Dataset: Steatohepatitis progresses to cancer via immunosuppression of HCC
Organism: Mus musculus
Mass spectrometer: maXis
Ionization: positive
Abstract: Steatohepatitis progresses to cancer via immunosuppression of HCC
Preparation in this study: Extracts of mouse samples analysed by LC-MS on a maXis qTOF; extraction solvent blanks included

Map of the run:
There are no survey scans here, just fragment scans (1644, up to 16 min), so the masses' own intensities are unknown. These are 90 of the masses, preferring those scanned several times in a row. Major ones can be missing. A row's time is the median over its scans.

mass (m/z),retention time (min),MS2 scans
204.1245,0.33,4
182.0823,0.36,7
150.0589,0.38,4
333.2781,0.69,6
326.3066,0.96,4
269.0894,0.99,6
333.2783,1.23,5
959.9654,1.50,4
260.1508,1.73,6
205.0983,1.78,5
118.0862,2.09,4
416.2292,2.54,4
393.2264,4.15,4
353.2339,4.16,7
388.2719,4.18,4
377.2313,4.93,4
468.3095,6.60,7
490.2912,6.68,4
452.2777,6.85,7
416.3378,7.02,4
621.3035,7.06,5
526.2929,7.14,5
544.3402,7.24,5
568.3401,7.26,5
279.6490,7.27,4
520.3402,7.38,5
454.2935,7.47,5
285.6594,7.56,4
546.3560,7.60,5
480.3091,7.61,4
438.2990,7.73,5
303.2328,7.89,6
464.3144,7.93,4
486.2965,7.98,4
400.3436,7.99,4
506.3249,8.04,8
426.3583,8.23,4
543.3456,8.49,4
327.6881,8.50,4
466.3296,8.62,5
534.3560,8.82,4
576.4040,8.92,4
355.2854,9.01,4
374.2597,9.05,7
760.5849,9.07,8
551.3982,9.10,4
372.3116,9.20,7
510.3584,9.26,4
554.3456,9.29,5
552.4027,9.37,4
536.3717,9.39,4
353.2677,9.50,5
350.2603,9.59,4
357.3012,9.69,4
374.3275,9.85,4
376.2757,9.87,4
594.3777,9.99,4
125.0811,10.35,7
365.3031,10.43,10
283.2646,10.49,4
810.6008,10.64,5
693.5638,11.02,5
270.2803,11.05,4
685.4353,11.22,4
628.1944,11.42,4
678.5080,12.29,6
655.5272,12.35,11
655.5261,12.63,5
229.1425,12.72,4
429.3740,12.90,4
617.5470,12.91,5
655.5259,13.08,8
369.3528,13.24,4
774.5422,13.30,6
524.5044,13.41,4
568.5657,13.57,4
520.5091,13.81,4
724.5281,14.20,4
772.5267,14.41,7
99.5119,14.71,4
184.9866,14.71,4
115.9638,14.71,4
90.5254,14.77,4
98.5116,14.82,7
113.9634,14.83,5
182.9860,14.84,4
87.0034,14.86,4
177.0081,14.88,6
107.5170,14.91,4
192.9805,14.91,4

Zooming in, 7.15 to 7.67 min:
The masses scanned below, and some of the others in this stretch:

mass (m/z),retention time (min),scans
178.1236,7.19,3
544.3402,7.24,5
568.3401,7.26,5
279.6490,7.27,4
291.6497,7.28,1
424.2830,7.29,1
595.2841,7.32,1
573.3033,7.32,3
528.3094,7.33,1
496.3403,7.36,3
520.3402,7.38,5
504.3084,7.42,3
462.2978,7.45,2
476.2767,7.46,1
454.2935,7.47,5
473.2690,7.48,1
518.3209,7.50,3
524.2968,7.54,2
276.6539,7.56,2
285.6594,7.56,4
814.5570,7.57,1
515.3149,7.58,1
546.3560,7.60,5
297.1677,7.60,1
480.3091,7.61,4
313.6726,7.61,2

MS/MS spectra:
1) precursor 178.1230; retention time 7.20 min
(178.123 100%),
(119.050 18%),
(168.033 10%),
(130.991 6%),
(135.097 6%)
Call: Composition C11H16NO+; not identified further.

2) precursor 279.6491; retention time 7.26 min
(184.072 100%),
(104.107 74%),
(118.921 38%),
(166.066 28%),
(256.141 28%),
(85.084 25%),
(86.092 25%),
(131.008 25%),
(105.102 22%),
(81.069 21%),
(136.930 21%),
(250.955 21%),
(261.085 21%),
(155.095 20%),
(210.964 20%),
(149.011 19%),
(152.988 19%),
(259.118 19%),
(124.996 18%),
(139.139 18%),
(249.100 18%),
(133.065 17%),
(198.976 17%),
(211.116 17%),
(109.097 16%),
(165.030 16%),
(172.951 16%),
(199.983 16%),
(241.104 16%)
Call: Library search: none. No confident formula.

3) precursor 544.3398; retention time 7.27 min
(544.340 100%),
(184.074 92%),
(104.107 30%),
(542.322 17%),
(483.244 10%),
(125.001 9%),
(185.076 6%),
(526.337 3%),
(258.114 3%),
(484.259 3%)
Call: Probably LPC 20:4, C28H50NO7P, as [M+H]+. Estimated probability 0.72.
Peaks: m/z 104.107 C5H14NO+ | m/z 125.001 C2H6O4P+ | m/z 184.074 C5H15NO4P+ | m/z 544.340 precursor

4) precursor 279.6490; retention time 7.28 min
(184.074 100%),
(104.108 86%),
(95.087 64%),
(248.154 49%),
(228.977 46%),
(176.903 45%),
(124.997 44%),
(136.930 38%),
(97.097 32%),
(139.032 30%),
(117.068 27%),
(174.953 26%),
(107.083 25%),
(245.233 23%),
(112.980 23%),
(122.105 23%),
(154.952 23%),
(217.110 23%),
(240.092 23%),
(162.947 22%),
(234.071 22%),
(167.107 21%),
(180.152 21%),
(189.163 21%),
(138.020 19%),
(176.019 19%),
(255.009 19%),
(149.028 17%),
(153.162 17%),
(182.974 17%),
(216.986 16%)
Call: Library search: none. No confident formula.

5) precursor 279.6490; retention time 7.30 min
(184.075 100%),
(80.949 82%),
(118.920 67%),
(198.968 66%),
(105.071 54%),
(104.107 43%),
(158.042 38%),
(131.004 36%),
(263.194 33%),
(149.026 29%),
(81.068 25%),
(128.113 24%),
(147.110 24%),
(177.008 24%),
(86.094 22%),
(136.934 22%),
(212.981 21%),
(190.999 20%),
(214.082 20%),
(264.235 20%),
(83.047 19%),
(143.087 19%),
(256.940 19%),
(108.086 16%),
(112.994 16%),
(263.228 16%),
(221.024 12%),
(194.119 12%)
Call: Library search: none. No confident formula.

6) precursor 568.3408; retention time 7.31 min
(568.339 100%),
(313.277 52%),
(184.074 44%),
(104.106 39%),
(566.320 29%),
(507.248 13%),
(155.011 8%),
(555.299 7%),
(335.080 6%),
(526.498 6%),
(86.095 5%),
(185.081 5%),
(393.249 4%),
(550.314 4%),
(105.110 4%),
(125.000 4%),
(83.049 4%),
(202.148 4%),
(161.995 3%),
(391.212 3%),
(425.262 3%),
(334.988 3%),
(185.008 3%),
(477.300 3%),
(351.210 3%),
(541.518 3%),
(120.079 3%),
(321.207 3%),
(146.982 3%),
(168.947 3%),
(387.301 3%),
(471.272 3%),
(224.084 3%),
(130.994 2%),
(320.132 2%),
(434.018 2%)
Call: Tentatively the lipid LPC 22:6 (C30H50NO7P, [M+H]+). Estimated probability 0.53.
Peaks: m/z 83.049 C5H7O+ | m/z 104.106 C5H14NO+ | m/z 125.000 C2H6O4P+ | m/z 155.011 C3H8O5P+ | m/z 161.995 C4H5NO4P+ | m/z 184.074 C5H15NO4P+ | m/z 185.081 C9H13O4+ | m/z 313.277 C22H35N+• | m/z 321.207 C19H29O4+ | m/z 351.210 C20H32O3P+ | m/z 387.301 C22H44O3P+ | m/z 477.300 C24H46O7P+ (loss of C6H5N) | m/z 568.339 precursor

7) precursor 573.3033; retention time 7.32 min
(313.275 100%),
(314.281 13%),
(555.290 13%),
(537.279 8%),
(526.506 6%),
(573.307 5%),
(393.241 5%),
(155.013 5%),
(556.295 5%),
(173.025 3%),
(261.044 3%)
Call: Tentatively the lipid LPI 16:0 (C25H49O12P, [M+H]+). A better scan would help confirm this. Estimated probability 0.53.
Peaks: m/z 313.275 C19H37O3+ | m/z 393.241 C19H38O6P+ | m/z 573.307 precursor

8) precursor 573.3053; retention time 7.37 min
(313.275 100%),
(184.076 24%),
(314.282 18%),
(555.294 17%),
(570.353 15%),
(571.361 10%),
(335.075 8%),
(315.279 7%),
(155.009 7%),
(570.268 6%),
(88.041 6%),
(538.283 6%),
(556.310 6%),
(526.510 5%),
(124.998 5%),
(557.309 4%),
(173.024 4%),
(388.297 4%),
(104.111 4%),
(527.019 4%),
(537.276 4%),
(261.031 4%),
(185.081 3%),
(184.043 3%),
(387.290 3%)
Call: Tentatively the lipid LPI 16:0 (C25H49O12P, [M+H]+). A better scan would help confirm this. Estimated probability 0.54.
Peaks: m/z 313.275 C19H37O3+ | m/z 335.075 C9H20O11P+ | m/z 555.294 C25H48O11P+ (loss of H2O)

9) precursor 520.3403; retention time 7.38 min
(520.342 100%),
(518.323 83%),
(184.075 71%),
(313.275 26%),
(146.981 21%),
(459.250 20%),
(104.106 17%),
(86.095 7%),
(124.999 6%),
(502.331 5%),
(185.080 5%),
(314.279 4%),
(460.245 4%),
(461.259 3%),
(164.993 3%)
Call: Composition C26H51NO7P+; not identified further.

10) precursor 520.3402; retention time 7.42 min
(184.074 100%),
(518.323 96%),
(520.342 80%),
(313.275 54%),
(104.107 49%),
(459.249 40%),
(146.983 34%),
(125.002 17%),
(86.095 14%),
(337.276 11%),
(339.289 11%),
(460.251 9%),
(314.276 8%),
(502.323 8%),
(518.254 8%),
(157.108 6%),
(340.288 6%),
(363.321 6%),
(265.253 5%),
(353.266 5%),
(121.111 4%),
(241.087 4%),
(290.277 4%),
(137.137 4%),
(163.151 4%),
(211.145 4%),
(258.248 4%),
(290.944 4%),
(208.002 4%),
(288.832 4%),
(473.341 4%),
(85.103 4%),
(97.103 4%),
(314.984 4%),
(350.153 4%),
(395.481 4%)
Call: Ion C26H51NO7P+, likely [M+H]+ of C26H50NO7P; structure open. Estimated probability 0.79. Class: Glycerophospholipids.
Peaks: m/z 104.107 C5H14NO+ | m/z 184.074 C5H15NO4P+ | m/z 208.002 C5H7NO6P+ | m/z 211.145 C9H24O3P+ | m/z 241.087 C15H13O3+ | m/z 265.253 C18H33O+ | m/z 313.275 C19H37O3+ | m/z 337.276 C21H37O3+ | m/z 339.289 C21H39O3+ | m/z 340.288 C20H38NO3+ | m/z 520.342 precursor

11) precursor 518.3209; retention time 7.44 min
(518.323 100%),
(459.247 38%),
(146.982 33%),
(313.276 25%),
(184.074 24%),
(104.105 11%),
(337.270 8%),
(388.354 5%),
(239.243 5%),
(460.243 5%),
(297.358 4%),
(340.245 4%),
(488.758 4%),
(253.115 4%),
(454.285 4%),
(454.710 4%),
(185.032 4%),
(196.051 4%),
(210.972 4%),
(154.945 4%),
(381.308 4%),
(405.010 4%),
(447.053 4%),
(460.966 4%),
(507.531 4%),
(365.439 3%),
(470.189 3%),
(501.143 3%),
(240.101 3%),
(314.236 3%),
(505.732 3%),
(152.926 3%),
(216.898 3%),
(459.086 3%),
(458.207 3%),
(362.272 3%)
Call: Tentatively the lipid LPC 16:0 (C24H50NO7P, [M+Na]+). Estimated probability 0.58.
Peaks: m/z 146.982 C2H5NaO4P+ | m/z 337.270 C19H38NaO3+ | m/z 340.245 C17H35NNaO4+ | m/z 459.247 C21H41NaO7P+ (loss of C3H9N) | m/z 460.243 C20H40NNaO7P+ (loss of C4H10) | m/z 518.323 precursor

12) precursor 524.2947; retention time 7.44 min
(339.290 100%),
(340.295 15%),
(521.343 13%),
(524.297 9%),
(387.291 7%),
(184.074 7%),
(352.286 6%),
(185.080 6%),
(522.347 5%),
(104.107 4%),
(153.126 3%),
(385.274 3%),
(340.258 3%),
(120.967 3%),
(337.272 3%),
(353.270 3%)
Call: Composition C24H47NO9P+; not identified further. Estimated probability 1.00. Class: Glycerophospholipids.
Peaks: m/z 184.074 C5H15NO4P+ | m/z 185.080 C9H13O4+ | m/z 339.290 C21H39O3+ | m/z 352.286 C21H38NO3+ | m/z 524.297 precursor

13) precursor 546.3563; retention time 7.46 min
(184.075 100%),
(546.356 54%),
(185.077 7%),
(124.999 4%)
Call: Probably LPC 20:3, C28H52NO7P, as [M+H]+. Estimated probability 0.71.
Peaks: m/z 184.075 C5H15NO4P+ | m/z 546.356 precursor

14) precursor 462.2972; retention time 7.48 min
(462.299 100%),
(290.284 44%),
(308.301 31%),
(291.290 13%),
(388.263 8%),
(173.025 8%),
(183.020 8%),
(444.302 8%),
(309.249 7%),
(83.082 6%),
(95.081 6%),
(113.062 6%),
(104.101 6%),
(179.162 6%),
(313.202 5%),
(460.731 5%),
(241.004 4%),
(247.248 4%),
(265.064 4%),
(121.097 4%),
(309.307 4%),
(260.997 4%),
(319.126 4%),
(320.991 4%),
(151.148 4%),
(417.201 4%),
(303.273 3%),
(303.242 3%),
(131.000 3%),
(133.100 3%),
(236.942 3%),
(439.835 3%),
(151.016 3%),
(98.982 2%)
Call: Best ion formula, uncertain: C23H45NO6P+.

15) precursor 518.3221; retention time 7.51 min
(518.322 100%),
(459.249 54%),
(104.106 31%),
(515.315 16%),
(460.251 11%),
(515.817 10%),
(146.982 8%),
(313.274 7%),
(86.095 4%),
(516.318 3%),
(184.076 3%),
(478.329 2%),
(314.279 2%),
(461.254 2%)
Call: Tentatively the lipid LPC 16:0 (C24H50NO7P, [M+Na]+). Estimated probability 0.68.
Peaks: m/z 104.106 C5H14NO+ | m/z 146.982 C2H5NaO4P+ | m/z 184.076 C12H10NO+ | m/z 313.274 C19H37O3+ | m/z 459.249 C21H41NaO7P+ (loss of C3H9N) | m/z 518.322 precursor

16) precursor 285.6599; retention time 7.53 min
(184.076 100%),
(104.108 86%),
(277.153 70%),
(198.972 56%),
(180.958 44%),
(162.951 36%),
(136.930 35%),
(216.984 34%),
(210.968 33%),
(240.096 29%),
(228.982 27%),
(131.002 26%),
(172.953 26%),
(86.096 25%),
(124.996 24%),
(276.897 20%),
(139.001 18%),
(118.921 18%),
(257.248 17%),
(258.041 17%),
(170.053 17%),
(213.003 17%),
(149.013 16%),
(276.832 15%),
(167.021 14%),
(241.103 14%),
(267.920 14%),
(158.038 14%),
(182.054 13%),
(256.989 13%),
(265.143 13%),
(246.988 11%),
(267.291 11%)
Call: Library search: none. No confident formula.

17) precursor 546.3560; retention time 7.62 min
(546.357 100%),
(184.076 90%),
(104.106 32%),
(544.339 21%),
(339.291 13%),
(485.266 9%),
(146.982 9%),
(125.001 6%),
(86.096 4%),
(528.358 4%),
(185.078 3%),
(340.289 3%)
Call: Probably LPC 20:3, C28H52NO7P, as [M+H]+. Estimated probability 0.70.
Peaks: m/z 86.096 C5H12N+ | m/z 104.106 C5H14NO+ | m/z 125.001 C2H6O4P+ | m/z 184.076 C12H10NO+ | m/z 339.291 C21H39O3+ | m/z 546.357 precursor

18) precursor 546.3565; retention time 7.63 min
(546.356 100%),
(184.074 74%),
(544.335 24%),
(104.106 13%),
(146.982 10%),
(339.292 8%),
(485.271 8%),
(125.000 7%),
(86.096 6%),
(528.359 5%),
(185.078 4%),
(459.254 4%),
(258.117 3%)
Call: Ion C28H53NO7P+, likely [M+H]+ of C28H52NO7P; structure open. Estimated probability 0.93. Class: Glycerophospholipids.
Peaks: m/z 86.096 C5H12N+ | m/z 104.106 C5H14NO+ | m/z 125.000 C2H6O4P+ | m/z 184.074 C5H15NO4P+ | m/z 339.292 C21H39O3+ | m/z 459.254 C23H40O7P+ (loss of C5H13N) | m/z 546.356 precursor

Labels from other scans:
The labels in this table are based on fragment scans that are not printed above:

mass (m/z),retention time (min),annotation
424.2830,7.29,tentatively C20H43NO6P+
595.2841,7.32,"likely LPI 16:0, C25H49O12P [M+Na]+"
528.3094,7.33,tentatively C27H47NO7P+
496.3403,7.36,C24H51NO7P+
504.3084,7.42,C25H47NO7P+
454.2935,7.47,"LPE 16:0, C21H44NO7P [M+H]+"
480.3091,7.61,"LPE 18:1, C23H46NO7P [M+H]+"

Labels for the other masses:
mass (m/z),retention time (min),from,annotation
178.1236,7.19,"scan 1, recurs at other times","probably C11H16NO+ (perhaps background, or a peak's tail)"
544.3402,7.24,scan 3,"likely LPC 20:4, C28H50NO7P [M+H]+"
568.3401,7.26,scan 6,"tentatively LPC 22:6, C30H50NO7P [M+H]+"
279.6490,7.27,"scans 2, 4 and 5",not assigned
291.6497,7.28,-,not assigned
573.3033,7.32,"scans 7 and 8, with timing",probably [M+H]+ of the molecule that gives 595.2841 (likely LPI 16:0)
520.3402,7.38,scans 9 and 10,probably C26H50NO7P [M+H]+
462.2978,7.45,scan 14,tentatively C23H45NO6P+
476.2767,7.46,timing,probably [M+Na]+ of the molecule that gives 454.2935 (LPE 16:0)
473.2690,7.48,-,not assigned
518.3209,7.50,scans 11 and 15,"tentatively LPC 16:0, C24H50NO7P [M+Na]+"
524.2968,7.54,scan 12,C24H47NO9P+
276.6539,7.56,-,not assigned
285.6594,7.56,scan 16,not assigned
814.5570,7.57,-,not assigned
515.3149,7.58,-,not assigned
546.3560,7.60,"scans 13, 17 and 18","likely LPC 20:3, C28H52NO7P [M+H]+"
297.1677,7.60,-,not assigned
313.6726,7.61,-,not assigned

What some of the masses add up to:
- At 7.32 min, 2 masses probably come from one molecule, likely LPI 16:0 (C25H49O12P): 595.2841 [M+Na]+ and 573.3033 [M+H]+.
- At 7.47 min, 2 masses probably come from one molecule, LPE 16:0 (C21H44NO7P): 454.2935 [M+H]+ and 476.2767 [M+Na]+.